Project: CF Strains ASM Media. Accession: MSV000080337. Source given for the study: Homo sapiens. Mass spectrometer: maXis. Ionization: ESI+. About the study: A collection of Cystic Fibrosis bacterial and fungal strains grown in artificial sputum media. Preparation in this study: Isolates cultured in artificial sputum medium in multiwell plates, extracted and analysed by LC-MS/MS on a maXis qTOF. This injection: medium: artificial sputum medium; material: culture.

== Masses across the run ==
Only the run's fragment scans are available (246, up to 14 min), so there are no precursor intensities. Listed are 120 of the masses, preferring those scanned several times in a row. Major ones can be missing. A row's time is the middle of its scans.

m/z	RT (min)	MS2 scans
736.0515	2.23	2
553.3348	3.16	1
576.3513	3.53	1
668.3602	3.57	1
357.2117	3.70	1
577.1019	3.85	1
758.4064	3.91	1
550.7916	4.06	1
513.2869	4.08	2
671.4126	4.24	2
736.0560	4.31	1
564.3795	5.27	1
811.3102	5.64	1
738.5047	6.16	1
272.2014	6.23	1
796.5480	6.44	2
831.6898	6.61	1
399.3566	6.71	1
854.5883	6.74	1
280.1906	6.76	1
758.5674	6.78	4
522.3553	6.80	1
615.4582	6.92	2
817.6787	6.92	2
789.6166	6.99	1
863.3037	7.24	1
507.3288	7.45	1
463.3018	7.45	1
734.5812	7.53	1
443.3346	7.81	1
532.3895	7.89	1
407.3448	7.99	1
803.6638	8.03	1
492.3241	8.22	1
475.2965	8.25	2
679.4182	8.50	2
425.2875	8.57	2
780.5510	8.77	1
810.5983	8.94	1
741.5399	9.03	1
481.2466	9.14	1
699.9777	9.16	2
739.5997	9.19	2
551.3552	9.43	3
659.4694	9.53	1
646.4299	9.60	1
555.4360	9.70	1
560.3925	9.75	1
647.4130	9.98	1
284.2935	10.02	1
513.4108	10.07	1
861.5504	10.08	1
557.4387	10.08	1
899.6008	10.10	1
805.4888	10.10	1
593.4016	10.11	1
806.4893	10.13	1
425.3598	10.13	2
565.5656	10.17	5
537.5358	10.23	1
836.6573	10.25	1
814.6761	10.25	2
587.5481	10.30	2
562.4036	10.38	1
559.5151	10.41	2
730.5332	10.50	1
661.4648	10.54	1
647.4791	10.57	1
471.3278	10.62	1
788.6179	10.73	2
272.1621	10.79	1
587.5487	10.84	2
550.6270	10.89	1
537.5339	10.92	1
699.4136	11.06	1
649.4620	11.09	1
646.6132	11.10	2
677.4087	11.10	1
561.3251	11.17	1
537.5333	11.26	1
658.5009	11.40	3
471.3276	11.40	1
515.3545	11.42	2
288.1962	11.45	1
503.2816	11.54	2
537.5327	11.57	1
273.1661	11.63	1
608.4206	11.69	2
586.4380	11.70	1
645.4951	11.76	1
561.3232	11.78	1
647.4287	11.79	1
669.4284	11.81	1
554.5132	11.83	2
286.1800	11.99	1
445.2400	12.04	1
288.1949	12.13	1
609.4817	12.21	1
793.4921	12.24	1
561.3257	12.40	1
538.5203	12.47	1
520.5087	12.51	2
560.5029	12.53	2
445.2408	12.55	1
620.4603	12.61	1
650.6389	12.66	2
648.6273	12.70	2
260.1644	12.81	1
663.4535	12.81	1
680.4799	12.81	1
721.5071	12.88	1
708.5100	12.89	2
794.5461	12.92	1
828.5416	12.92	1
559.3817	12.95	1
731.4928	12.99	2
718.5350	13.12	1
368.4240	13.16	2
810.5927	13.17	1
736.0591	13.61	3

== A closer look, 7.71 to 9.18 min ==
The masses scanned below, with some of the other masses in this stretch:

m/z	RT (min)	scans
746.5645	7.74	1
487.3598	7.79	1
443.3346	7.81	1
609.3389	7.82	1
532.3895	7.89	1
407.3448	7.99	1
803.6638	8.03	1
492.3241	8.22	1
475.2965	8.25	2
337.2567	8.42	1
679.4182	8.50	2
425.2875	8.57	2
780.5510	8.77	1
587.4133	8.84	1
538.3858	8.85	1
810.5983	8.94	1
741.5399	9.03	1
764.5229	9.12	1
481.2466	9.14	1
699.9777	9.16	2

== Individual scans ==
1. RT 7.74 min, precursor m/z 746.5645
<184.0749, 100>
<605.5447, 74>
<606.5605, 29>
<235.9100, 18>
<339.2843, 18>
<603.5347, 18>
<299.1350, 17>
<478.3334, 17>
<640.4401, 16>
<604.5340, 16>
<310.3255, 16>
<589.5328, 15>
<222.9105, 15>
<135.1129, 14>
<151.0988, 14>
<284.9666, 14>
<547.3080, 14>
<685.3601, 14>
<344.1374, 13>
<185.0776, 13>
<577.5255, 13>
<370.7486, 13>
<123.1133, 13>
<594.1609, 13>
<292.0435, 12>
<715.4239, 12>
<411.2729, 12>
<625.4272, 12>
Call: Tentative composition C41H81NO8P+. Confidence 0.58.
Fragment ions:
478.3334 C24H49NO6P+
589.5328 C35H74O4P+
603.5347 C39H71O4+
606.5605 C35H77NO4P+

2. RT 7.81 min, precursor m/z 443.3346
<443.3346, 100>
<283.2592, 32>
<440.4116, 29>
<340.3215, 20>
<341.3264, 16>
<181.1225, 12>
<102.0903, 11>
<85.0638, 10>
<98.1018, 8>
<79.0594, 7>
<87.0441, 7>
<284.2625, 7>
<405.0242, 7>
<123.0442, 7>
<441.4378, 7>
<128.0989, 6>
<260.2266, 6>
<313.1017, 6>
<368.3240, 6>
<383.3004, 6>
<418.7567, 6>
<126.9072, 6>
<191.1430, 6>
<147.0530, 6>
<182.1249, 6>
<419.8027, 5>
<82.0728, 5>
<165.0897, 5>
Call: Fragments with one fitting formula: 87.0441 C4H7O2+.

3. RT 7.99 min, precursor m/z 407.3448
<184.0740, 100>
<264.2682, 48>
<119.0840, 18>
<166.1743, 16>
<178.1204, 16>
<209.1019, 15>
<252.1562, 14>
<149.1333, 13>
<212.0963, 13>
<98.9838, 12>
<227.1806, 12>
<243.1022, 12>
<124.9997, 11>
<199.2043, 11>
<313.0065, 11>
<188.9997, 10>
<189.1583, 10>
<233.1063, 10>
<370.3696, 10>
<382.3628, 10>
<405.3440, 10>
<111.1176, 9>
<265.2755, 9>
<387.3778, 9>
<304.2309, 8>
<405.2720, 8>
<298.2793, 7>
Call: Fragments with one fitting formula: 149.1333 C11H17+, 111.1176 C8H15+.

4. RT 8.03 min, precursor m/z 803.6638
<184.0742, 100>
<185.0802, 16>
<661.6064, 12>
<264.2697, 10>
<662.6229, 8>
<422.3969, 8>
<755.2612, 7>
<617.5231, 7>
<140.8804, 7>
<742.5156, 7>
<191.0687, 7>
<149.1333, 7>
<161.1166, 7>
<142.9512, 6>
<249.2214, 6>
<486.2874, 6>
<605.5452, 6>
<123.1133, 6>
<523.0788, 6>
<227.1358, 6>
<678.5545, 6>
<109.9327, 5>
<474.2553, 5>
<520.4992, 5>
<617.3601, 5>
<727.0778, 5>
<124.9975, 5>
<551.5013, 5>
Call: Tentative composition C45H92N2O7P+. Confidence 0.81.
Fragment ions:
124.9975 C4HN2O3+
149.1333 C11H17+
161.1166 C8H17O3+
191.0687 C11H11O3+
249.2214 C17H29O+
264.2697 C18H34N+
422.3969 C27H52NO2+
551.5013 C35H67O4+
662.6229 C39H85NO4P+

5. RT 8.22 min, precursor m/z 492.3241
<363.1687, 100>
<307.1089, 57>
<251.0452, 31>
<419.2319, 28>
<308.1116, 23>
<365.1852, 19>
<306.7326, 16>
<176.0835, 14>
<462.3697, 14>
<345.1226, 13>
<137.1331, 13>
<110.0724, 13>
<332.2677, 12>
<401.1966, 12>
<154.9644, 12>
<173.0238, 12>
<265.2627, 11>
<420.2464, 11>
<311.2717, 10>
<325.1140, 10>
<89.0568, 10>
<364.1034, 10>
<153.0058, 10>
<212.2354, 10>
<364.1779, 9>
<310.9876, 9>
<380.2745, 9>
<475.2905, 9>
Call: Tentative composition C30H42N3O3+. Confidence 0.52.
Fragment ions:
137.1331 C10H17+
265.2627 C17H33N2+
307.1089 C18H15N2O3+
332.2677 C20H34N3O+
363.1687 C22H23N2O3+
365.1852 C22H25N2O3+
419.2319 C26H31N2O3+ (loss of C4H11N)

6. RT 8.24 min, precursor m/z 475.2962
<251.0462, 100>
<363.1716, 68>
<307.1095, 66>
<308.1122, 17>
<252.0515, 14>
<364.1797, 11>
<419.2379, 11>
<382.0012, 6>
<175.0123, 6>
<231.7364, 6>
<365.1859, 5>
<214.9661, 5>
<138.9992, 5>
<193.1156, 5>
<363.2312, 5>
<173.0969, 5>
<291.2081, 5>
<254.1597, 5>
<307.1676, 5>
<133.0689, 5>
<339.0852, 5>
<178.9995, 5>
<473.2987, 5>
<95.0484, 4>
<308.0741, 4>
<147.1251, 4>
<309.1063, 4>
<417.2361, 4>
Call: Tentatively bis(2,4-ditert-butylphenyl) hydrogen phosphate, CC(C)(C)c1ccc(OP(=O)(O)Oc2ccc(C(C)(C)C)cc2C(C)(C)C)c(C(C)(C)C)c1 (C28H43O4P, [M+H]+). Confidence 0.67. Likely class: Organic phosphoric acids and derivatives.
Possible structures for C28H43O4P [M+H]+ (probability):
bis(2,4-ditert-butylphenyl) hydrogen phosphate, CC(C)(C)c1ccc(OP(=O)(O)Oc2ccc(C(C)(C)C)cc2C(C)(C)C)c(C(C)(C)C)c1 0.67
none of these 0.33
Fragment ions:
95.0484 C6H7O+
173.0969 C12H13O+
251.0462 C12H12O4P+
291.2081 C15H32O3P+
307.1095 C16H20O4P+
363.1716 C20H28O4P+
419.2379 C24H36O4P+ (loss of C4H8)

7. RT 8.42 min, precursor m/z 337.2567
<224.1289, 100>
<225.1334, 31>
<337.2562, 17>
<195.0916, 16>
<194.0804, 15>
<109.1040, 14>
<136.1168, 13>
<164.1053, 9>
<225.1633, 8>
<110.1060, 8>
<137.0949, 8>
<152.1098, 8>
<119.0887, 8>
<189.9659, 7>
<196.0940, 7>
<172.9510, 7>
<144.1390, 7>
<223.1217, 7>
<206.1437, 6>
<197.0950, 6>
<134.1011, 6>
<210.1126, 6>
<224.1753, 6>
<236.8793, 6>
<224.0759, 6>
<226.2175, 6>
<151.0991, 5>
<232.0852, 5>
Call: Tentative composition C20H34NO3+. The selected precursor is its M+1 isotope peak. Confidence 0.60.

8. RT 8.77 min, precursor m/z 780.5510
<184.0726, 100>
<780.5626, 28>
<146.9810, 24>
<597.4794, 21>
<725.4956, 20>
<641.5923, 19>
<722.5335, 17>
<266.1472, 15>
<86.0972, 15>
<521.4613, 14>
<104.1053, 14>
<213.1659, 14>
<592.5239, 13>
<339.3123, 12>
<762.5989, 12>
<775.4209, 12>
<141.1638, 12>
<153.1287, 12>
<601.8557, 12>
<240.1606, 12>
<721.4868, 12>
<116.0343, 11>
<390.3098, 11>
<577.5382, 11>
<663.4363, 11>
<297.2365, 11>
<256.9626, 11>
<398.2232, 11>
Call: Likely formula C44H80NO9P ([M+H-H2O]+, ion C44H79NO8P+). Confidence 0.75.
Fragment ions:
86.0972 C5H12N+
116.0343 C4H6NO3+
141.1638 C10H21+
153.1287 C10H17O+
184.0726 C5H15NO4P+
240.1606 C13H22NO3+
577.5382 C41H69O+
641.5923 C43H77O3+
663.4363 C38H64O7P+
780.5626 C44H79NO8P+ precursor

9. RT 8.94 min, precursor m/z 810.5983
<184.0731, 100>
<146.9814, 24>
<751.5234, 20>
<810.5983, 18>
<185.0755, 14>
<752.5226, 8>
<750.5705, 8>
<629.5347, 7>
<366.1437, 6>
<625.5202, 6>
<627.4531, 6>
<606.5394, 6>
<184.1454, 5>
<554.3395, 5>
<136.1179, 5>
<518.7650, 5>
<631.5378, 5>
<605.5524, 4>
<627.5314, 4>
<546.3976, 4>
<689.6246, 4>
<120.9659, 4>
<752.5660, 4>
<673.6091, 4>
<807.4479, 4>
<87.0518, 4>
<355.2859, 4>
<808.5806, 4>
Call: Likely the lipid PC 38:4 (C46H84NO8P, [M+H]+). Confidence 0.82.
Fragment ions:
184.0731 C5H15NO4P+
605.5524 C39H73O4+
751.5234 C43H76O8P+ (loss of C3H9N)
752.5226 C42H75NO8P+ (loss of C4H10)
810.5983 C46H85NO8P+ precursor

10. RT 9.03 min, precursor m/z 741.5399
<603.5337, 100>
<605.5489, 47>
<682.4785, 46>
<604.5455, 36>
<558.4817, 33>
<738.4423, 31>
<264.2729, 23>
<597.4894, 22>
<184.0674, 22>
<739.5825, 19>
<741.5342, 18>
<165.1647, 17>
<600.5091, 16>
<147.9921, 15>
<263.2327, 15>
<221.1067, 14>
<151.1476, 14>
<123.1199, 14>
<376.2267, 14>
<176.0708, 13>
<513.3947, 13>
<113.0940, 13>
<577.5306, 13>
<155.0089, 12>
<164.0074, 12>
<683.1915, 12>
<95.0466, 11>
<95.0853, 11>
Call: Fragments with one fitting formula: 165.1647 C12H21+, 95.0853 C7H11+.

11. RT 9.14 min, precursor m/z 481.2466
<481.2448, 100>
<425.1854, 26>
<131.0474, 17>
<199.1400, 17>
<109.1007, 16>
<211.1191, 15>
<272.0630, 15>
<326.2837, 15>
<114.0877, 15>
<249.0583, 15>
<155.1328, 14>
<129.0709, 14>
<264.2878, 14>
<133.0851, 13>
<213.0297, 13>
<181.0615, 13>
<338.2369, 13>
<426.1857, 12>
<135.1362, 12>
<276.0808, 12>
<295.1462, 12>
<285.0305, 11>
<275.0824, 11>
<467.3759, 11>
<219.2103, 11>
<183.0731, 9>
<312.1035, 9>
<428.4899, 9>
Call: Losses from the precursor: C4H8 to 425.1854. Fragments with one fitting formula: 129.0709 C10H9+.

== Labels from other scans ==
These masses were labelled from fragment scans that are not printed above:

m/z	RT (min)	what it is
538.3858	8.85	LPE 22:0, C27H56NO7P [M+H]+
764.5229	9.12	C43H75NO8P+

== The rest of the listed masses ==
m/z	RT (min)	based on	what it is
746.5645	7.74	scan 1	tentatively C41H81NO8P+
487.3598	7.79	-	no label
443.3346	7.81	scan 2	no label
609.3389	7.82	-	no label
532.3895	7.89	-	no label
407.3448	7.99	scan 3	no label
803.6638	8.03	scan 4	tentatively C45H92N2O7P+
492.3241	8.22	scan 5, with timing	tentatively C30H42N3O3+, though it may just be [M+NH4]+ of the molecule that gives 475.2965 (C28H43O4P), usually a lab contaminant
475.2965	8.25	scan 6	tentatively bis(2,4-ditert-butylphenyl) hydrogen phosphate, C28H43O4P [M+H]+, usually a lab contaminant
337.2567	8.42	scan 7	perhaps an isotope peak of C20H34NO3+
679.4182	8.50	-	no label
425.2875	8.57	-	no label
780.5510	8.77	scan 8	probably C44H80NO9P [M+H-H2O]+
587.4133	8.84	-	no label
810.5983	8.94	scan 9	likely PC 38:4, C46H84NO8P [M+H]+
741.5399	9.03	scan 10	no label
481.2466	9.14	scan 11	no label
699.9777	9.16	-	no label